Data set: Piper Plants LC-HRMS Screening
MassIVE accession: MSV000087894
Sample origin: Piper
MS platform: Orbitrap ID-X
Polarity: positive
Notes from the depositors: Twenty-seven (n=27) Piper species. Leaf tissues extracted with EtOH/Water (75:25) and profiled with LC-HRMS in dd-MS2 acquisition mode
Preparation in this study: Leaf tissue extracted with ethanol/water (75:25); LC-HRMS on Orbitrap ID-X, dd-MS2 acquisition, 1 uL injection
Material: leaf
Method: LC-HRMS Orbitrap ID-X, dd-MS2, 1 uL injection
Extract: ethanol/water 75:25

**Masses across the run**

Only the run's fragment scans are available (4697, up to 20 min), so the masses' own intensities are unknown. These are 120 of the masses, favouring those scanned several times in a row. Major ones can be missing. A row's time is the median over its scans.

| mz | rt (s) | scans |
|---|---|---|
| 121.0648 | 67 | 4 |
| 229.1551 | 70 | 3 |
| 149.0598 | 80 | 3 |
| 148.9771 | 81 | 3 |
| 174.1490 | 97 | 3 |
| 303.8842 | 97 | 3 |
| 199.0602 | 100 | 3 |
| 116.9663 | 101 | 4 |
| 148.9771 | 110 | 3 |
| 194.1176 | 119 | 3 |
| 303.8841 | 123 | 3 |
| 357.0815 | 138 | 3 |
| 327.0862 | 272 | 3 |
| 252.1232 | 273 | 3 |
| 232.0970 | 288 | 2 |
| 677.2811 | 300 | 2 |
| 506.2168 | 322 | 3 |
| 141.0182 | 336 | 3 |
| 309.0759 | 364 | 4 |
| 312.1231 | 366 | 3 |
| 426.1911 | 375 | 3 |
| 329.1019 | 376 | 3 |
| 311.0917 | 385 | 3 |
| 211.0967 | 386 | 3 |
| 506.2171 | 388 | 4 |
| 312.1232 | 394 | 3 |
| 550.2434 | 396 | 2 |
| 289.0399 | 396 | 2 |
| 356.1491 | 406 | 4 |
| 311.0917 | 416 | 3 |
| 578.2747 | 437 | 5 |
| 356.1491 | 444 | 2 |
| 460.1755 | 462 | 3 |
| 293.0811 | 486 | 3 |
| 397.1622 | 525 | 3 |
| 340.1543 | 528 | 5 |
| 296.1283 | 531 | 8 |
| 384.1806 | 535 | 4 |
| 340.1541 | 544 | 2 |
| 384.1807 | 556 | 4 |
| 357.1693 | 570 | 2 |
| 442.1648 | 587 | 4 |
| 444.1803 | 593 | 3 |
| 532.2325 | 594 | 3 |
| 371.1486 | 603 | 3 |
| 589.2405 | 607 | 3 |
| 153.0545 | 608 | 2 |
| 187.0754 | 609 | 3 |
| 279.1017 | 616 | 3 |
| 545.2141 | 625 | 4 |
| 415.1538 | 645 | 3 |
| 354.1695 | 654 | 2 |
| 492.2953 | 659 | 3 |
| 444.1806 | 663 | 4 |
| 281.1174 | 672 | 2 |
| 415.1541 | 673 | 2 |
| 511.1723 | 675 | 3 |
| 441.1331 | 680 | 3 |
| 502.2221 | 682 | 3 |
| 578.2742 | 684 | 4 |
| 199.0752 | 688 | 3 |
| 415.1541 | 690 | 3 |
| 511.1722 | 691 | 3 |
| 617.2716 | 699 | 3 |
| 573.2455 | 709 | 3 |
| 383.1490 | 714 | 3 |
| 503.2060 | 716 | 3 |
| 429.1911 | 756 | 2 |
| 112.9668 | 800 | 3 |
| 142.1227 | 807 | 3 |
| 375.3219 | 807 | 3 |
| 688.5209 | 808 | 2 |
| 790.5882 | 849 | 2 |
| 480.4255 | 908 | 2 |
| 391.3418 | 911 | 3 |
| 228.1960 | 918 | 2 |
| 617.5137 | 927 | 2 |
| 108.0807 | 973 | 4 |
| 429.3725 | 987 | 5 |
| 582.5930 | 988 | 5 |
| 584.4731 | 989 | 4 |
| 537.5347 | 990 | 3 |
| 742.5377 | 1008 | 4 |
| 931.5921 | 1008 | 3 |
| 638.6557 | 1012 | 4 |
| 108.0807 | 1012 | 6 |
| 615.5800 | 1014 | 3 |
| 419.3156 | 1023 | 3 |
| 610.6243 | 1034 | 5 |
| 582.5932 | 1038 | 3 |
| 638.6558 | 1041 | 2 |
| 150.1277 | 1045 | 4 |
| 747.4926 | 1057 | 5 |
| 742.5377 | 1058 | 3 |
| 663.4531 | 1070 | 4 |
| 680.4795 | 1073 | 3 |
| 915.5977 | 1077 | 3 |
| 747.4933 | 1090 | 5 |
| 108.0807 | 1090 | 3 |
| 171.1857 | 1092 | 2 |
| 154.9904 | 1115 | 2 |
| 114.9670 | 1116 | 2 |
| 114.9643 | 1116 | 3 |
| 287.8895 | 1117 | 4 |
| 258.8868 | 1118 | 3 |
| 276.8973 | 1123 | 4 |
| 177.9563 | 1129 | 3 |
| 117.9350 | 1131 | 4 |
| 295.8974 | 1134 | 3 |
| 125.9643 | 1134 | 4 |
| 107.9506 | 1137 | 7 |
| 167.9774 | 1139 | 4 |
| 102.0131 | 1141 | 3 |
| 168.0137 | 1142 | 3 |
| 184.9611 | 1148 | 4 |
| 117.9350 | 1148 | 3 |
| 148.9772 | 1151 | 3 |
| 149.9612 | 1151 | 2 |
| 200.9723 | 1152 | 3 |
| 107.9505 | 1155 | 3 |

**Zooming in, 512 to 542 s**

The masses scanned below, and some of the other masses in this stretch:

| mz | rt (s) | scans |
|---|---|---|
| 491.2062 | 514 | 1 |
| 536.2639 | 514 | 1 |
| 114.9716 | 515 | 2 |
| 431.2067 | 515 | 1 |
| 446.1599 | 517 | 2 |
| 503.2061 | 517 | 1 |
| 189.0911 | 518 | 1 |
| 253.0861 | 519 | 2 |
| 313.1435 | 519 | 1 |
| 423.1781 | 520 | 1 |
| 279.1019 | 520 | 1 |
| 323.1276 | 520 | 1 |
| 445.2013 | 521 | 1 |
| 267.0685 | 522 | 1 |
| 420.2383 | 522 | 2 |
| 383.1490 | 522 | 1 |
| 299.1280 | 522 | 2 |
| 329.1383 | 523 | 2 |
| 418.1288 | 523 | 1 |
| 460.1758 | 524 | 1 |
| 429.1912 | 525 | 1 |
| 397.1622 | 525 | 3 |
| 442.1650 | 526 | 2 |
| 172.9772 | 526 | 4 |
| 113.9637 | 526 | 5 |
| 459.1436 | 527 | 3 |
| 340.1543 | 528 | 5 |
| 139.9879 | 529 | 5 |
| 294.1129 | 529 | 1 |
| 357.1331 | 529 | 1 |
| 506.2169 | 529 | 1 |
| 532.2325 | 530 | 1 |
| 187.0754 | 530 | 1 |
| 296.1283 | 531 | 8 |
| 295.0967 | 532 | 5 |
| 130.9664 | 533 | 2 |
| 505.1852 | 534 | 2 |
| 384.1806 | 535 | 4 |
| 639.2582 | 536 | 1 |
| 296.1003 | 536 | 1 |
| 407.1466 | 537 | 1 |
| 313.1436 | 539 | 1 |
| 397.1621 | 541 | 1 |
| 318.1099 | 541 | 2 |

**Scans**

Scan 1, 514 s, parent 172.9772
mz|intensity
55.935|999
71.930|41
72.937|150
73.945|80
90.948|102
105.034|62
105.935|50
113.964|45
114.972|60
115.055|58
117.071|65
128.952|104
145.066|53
Likely inorganic or metal-containing ion. Estimated probability 0.80.

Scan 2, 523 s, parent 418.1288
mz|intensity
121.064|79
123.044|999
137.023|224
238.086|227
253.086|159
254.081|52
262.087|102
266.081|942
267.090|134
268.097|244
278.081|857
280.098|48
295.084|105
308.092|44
Best ion formula, uncertain: C24H20NO6+. Estimated probability 0.79.
Assigned peaks: 121.064 C8H9O+; 123.044 C7H7O2+; 137.023 C7H5O3+; 238.086 C15H12NO2+ (C9H8O4 lost); 253.086 C16H13O3+ (C8H7NO3 lost); 254.081 C15H12NO3+ (C9H8O3 lost); 262.087 C17H12NO2+ (C7H8O4 lost); 266.081 C16H12NO3+ (C8H8O3 lost); 268.097 C16H14NO3+ (C8H6O3 lost); 278.081 C17H12NO3+ (C7H8O3 lost)

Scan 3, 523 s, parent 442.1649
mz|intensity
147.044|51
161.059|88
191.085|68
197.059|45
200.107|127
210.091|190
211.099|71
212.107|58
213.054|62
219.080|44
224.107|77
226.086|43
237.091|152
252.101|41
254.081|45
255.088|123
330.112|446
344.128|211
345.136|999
Ranked ion formulas (unconfirmed): C27H24NO5+, score 0.87. Assuming C27H24NO5+: fragments: 344.128 C22H18NO3+, 330.112 C21H16NO3+, 254.081 C15H12NO3+, 252.101 C16H14NO2+, 237.091 C16H13O2+, 226.086 C14H12NO2+, 224.107 C15H14NO+, 219.080 C16H11O+, 213.054 C13H9O3+, 212.107 C14H14NO+, 210.091 C14H12NO+, 200.107 C13H14NO+, 197.059 C13H9O2+, 191.085 C15H11+, 161.059 C10H9O2+, 147.044 C9H7O2+.

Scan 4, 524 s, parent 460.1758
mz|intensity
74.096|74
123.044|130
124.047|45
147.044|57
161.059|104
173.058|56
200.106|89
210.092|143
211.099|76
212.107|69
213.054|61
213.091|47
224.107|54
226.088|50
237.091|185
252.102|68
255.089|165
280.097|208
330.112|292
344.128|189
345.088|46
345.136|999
Best ion formula, uncertain: C27H26NO6+. Estimated probability 0.63.
Assigned peaks: 74.096 C4H12N+; 123.044 C7H7O2+; 147.044 C9H7O2+; 161.059 C10H9O2+; 173.058 C11H9O2+; 200.106 C13H14NO+; 210.092 C14H12NO+; 212.107 C14H14NO+; 213.054 C13H9O3+; 213.091 C14H13O2+; 224.107 C15H14NO+; 237.091 C16H13O2+; 252.102 C16H14NO2+; 255.089 C15H13NO3+•; 330.112 C21H16NO3+ (C6H10O3 lost); 344.128 C22H18NO3+ (C5H8O3 lost); 345.136 C22H19NO3+•

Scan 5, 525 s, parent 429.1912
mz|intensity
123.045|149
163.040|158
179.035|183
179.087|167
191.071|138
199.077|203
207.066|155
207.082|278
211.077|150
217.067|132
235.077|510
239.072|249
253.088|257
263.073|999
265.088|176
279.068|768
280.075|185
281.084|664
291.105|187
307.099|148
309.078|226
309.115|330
Best ion formula, uncertain: C24H29O7+. A better scan would help confirm this.

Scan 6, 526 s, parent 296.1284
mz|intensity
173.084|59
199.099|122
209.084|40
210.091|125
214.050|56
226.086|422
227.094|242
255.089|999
C18H18NO3+; most likely C18H17NO3 as [M+H]+. No structure assigned. Estimated probability 0.96.
Assigned peaks: 199.099 C13H13NO+•; 210.091 C14H12NO+ (C4H6O2 lost); 214.050 C12H8NO3+ (C6H10 lost); 226.086 C14H12NO2+ (C4H6O lost); 227.094 C14H13NO2+•; 255.089 C15H13NO3+•

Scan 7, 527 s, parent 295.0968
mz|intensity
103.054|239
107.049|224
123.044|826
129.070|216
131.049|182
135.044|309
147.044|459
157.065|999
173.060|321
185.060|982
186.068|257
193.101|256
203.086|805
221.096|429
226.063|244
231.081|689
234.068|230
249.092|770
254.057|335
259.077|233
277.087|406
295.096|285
Ion formula C18H15O4+; adduct and structure open. Estimated probability 1.00.
Assigned peaks: 103.054 C8H7+ (C10H8O4 lost); 107.049 C7H7O+ (C11H8O3 lost); 123.044 C7H7O2+ (C11H8O2 lost); 129.070 C10H9+ (C8H6O4 lost); 131.049 C9H7O+ (C9H8O3 lost); 135.044 C8H7O2+ (C10H8O2 lost); 147.044 C9H7O2+ (C9H8O2 lost); 157.065 C11H9O+ (C7H6O3 lost); 173.060 C11H9O2+ (C7H6O2 lost); 185.060 C12H9O2+ (C6H6O2 lost); 186.068 C12H10O2+•; 193.101 C15H13+ (C3H2O4 lost); 203.086 C16H11+ (C2H4O4 lost); 221.096 C16H13O+ (C2H2O3 lost); 226.063 C14H10O3+•; 234.068 C16H10O2+•; 254.057 C15H10O4+•; 295.096 C18H15O4+ precursor

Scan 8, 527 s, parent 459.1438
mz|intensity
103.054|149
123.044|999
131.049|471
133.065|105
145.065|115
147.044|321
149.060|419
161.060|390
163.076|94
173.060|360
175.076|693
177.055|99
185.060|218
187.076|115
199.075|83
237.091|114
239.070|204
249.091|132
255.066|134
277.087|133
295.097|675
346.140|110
Best ion formula, uncertain: C27H23O7+. Estimated probability 0.78.
Assigned peaks: 103.054 C8H7+; 123.044 C7H7O2+; 131.049 C9H7O+; 133.065 C9H9O+; 145.065 C10H9O+; 147.044 C9H7O2+; 149.060 C9H9O2+; 161.060 C10H9O2+; 163.076 C10H11O2+; 173.060 C11H9O2+; 175.076 C11H11O2+; 177.055 C10H9O3+; 185.060 C12H9O2+; 187.076 C12H11O2+; 199.075 C13H11O2+; 237.091 C16H13O2+; 239.070 C15H11O3+; 249.091 C17H13O2+; 255.066 C15H11O4+

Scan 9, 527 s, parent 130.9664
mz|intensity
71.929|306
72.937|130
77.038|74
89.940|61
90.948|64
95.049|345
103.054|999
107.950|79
Likely inorganic or metal-containing ion. A better scan would help confirm this. Estimated probability 0.78.

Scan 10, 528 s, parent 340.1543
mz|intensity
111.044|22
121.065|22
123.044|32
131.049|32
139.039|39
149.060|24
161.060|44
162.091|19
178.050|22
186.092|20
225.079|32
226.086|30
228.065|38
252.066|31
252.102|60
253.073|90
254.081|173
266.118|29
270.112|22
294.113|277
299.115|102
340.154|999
Ion formula C20H22NO4+; adduct and structure open. Estimated probability 1.00.
Assigned peaks: 111.044 C6H7O2+; 121.065 C8H9O+; 123.044 C7H7O2+; 131.049 C9H7O+; 139.039 C7H7O3+; 149.060 C9H9O2+ (C11H13NO2 lost); 161.060 C10H9O2+ (C10H13NO2 lost); 162.091 C10H12NO+ (C10H10O3 lost); 178.050 C9H8NO3+ (C11H14O lost); 186.092 C12H12NO+ (C8H10O3 lost); 225.079 C14H11NO2+•; 226.086 C14H12NO2+ (C6H10O2 lost); 228.065 C13H10NO3+ (C7H12O lost); 252.102 C16H14NO2+ (C4H8O2 lost); 253.073 C15H11NO3+•; 254.081 C15H12NO3+ (C5H10O lost); 266.118 C17H16NO2+ (C3H6O2 lost); 270.112 C16H16NO3+ (C4H6O lost); 294.113 C18H16NO3+ (C2H6O lost); 299.115 C17H17NO4+•; 340.154 C20H22NO4+ precursor

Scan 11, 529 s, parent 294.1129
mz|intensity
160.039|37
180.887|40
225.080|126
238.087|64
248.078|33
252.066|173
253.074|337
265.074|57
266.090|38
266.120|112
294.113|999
Best ion formula, uncertain: C18H16NO3+. Another ion of the same compound would help confirm this.

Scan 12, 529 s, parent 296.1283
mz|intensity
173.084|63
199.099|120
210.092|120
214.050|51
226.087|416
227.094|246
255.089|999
C18H18NO3+; most likely C18H17NO3 as [M+H]+. No structure assigned. Estimated probability 0.96.
Assigned peaks: 199.099 C13H13NO+•; 210.092 C14H12NO+ (C4H6O2 lost); 214.050 C12H8NO3+ (C6H10 lost); 226.087 C14H12NO2+ (C4H6O lost); 227.094 C14H13NO2+•; 255.089 C15H13NO3+•

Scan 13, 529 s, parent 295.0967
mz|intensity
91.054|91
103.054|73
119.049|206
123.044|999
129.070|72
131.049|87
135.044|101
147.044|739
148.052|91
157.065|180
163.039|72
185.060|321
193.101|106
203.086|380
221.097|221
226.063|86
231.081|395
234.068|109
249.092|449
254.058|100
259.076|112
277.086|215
Ion formula C18H15O4+; adduct and structure open. Estimated probability 1.00.
Assigned peaks: 91.054 C7H7+; 103.054 C8H7+ (C10H8O4 lost); 119.049 C8H7O+ (C10H8O3 lost); 123.044 C7H7O2+ (C11H8O2 lost); 129.070 C10H9+ (C8H6O4 lost); 131.049 C9H7O+ (C9H8O3 lost); 135.044 C8H7O2+ (C10H8O2 lost); 147.044 C9H7O2+ (C9H8O2 lost); 157.065 C11H9O+ (C7H6O3 lost); 163.039 C9H7O3+ (C9H8O lost); 185.060 C12H9O2+ (C6H6O2 lost); 193.101 C15H13+ (C3H2O4 lost); 203.086 C16H11+ (C2H4O4 lost); 221.097 C16H13O+ (C2H2O3 lost); 234.068 C16H10O2+•

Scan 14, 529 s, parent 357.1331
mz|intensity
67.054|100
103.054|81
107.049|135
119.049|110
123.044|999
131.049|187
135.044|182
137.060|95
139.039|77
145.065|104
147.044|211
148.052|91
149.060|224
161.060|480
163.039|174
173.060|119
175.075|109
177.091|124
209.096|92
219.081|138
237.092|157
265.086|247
Ion formula C20H21O6+; adduct and structure open. Estimated probability 0.96.
Assigned peaks: 67.054 C5H7+; 103.054 C8H7+; 107.049 C7H7O+; 119.049 C8H7O+; 123.044 C7H7O2+; 131.049 C9H7O+; 135.044 C8H7O2+; 137.060 C8H9O2+; 139.039 C7H7O3+; 145.065 C10H9O+; 147.044 C9H7O2+; 149.060 C9H9O2+; 161.060 C10H9O2+ (C10H12O4 lost); 163.039 C9H7O3+ (C11H14O3 lost); 173.060 C11H9O2+ (C9H12O4 lost); 175.075 C11H11O2+ (C9H10O4 lost); 177.091 C11H13O2+ (C9H8O4 lost); 209.096 C15H13O+ (C5H8O5 lost); 219.081 C16H11O+ (C4H10O5 lost); 265.086 C17H13O3+ (C3H8O3 lost)

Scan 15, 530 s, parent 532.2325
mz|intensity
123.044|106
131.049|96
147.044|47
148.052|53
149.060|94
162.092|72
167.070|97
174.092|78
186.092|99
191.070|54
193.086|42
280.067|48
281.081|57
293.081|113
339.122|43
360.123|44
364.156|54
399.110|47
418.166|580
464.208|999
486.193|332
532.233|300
Fragments with one fitting formula: 167.070 C9H11O3+, 123.044 C7H7O2+.

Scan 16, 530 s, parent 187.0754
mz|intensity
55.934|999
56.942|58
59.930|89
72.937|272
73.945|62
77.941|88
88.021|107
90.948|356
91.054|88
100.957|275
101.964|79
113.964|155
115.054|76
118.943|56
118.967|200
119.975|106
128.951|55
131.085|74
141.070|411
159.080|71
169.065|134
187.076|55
Likely inorganic or metal-containing ion. Estimated probability 0.80.

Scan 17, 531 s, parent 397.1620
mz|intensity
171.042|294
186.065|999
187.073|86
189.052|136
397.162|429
C21H26NaO6+; most likely C21H26O6 as [M+Na]+. No structure assigned. Estimated probability 0.99.
Structure candidates for C21H26O6 [M+Na]+, most likely first: CC=Cc1ccc(OC(C)C(O)c2cc(O)c(OC)c(OC)c2)c(OC)c1 (0.10); CC=Cc1ccc(OC(C)C(O)c2cc(OC)c(O)c(OC)c2)c(OC)c1 (0.06); none of these (0.84)
Assigned peaks: 171.042 C9H8NaO2+; 186.065 C10H11NaO2+•; 187.073 C10H12NaO2+; 189.052 C9H10NaO3+; 397.162 C21H26NaO6+ precursor

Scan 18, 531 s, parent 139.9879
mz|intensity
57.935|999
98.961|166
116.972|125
Likely inorganic or metal-containing ion. Estimated probability 0.80.

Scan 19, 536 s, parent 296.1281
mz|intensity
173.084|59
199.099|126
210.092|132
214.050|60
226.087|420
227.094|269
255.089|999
C18H18NO3+; most likely C18H17NO3 as [M+H]+. No structure assigned. Estimated probability 0.96.
Assigned peaks: 199.099 C13H13NO+•; 210.092 C14H12NO+ (C4H6O2 lost); 214.050 C12H8NO3+ (C6H10 lost); 226.087 C14H12NO2+ (C4H6O lost); 227.094 C14H13NO2+•; 255.089 C15H13NO3+•

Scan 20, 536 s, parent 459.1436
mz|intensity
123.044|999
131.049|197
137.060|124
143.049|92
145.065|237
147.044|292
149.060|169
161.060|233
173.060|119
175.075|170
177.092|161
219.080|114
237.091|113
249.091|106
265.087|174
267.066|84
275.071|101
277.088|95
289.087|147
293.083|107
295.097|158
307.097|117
C27H23O7+; most likely C27H22O7 as [M+H]+. No structure assigned. Estimated probability 0.78.
Assigned peaks: 123.044 C7H7O2+; 131.049 C9H7O+; 137.060 C8H9O2+; 143.049 C10H7O+; 145.065 C10H9O+; 147.044 C9H7O2+; 149.060 C9H9O2+; 161.060 C10H9O2+; 173.060 C11H9O2+; 175.075 C11H11O2+; 177.092 C11H13O2+; 219.080 C16H11O+; 237.091 C16H13O2+; 249.091 C17H13O2+; 295.097 C18H15O4+ (C9H8O3 lost)

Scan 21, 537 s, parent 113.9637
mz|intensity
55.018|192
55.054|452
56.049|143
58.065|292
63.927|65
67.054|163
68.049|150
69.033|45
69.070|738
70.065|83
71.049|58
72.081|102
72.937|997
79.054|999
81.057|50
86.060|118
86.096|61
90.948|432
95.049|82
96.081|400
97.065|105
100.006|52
Unknown.

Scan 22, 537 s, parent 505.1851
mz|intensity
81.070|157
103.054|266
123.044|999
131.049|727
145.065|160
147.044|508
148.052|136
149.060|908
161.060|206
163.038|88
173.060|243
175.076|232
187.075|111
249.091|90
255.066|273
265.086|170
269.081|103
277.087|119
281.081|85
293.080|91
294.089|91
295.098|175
Best ion formula, uncertain: C29H29O8+. Estimated probability 0.56.
Assigned peaks: 81.070 C6H9+; 103.054 C8H7+; 123.044 C7H7O2+; 131.049 C9H7O+; 145.065 C10H9O+; 147.044 C9H7O2+; 148.052 C9H8O2+•; 149.060 C9H9O2+; 161.060 C10H9O2+; 163.038 C9H7O3+; 173.060 C11H9O2+; 175.076 C11H11O2+; 187.075 C12H11O2+; 249.091 C17H13O2+; 265.086 C17H13O3+; 269.081 C16H13O4+; 281.081 C17H13O4+; 293.080 C18H13O4+

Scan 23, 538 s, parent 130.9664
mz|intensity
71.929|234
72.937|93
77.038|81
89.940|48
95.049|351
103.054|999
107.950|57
Likely inorganic or metal-containing ion. A better scan would help confirm this. Estimated probability 0.78.

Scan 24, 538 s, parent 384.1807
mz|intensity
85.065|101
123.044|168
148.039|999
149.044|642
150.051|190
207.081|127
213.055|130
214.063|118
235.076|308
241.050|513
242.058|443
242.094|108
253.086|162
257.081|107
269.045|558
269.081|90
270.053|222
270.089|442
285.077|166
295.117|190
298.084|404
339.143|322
C22H26NO5+; most likely C22H25NO5 as [M+H]+. No structure assigned. Estimated probability 0.75.
Assigned peaks: 85.065 C5H9O+; 123.044 C7H7O2+; 148.039 C8H6NO2+; 149.044 C5H9O5+; 207.081 C15H11O+ (C7H15NO4 lost); 213.055 C13H9O3+ (C9H17NO2 lost); 214.063 C13H10O3+•; 235.076 C16H11O2+ (C6H15NO3 lost); 242.058 C14H10O4+•; 242.094 C15H14O3+•; 253.086 C16H13O3+ (C6H13NO2 lost); 257.081 C15H13O4+ (C7H13NO lost); 269.081 C16H13O4+ (C6H13NO lost)

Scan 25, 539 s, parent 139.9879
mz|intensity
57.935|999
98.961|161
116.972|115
Likely inorganic or metal-containing ion. Estimated probability 0.80.

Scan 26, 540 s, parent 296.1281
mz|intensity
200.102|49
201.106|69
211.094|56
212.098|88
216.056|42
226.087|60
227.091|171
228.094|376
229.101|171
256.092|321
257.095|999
Ion formula C18H18NO3+; adduct and structure open. A better scan would help confirm this. Some main peaks are unassigned, so the spectrum may be mixed.

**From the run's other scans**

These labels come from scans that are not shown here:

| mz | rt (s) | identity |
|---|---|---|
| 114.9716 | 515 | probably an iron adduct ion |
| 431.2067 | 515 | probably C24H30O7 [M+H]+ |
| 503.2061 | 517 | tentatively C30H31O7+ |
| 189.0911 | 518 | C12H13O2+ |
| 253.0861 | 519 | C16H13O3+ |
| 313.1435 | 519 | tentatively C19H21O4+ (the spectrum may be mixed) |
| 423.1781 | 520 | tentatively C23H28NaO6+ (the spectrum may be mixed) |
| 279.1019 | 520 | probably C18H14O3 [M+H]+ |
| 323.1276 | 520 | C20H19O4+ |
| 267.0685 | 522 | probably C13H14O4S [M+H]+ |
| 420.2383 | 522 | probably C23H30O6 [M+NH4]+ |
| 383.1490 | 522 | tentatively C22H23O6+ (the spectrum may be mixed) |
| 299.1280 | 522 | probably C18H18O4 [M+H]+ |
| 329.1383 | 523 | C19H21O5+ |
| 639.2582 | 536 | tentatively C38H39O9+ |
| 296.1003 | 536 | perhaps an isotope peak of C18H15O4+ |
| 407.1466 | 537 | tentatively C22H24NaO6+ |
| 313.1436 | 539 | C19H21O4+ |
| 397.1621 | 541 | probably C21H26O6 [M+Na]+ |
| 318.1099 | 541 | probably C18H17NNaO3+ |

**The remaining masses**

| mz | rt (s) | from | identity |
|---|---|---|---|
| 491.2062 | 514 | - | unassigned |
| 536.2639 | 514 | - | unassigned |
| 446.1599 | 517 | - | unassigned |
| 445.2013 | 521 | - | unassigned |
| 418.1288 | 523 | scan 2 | tentatively C24H20NO6+ |
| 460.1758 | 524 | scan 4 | tentatively C27H26NO6+ |
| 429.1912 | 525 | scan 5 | tentatively C24H29O7+ |
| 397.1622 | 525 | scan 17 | probably C21H26O6 [M+Na]+ |
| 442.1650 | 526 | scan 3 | unassigned |
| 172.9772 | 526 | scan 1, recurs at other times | probably an inorganic or metal-containing ion (perhaps background, or a peak's tail) |
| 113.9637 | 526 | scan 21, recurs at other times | unassigned (perhaps background, or a peak's tail) |
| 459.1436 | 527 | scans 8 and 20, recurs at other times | probably C27H22O7 [M+H]+ (perhaps background, or a peak's tail) |
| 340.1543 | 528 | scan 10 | C20H22NO4+ |
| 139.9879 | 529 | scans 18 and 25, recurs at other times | probably an inorganic or metal-containing ion (perhaps background, or a peak's tail) |
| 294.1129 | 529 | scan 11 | tentatively C18H16NO3+ |
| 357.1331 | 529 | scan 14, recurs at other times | C20H21O6+ (perhaps background, or a peak's tail) |
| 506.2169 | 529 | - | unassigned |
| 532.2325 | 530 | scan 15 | unassigned |
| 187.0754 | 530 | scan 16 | probably an inorganic or metal-containing ion |
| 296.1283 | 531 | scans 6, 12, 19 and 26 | probably C18H17NO3 [M+H]+ |
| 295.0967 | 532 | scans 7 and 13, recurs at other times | C18H15O4+ (perhaps background, or a peak's tail) |
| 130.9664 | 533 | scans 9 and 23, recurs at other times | probably an inorganic or metal-containing ion (perhaps background, or a peak's tail) |
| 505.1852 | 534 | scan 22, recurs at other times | tentatively C29H29O8+ (perhaps background, or a peak's tail) |
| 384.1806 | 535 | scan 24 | probably C22H25NO5 [M+H]+ |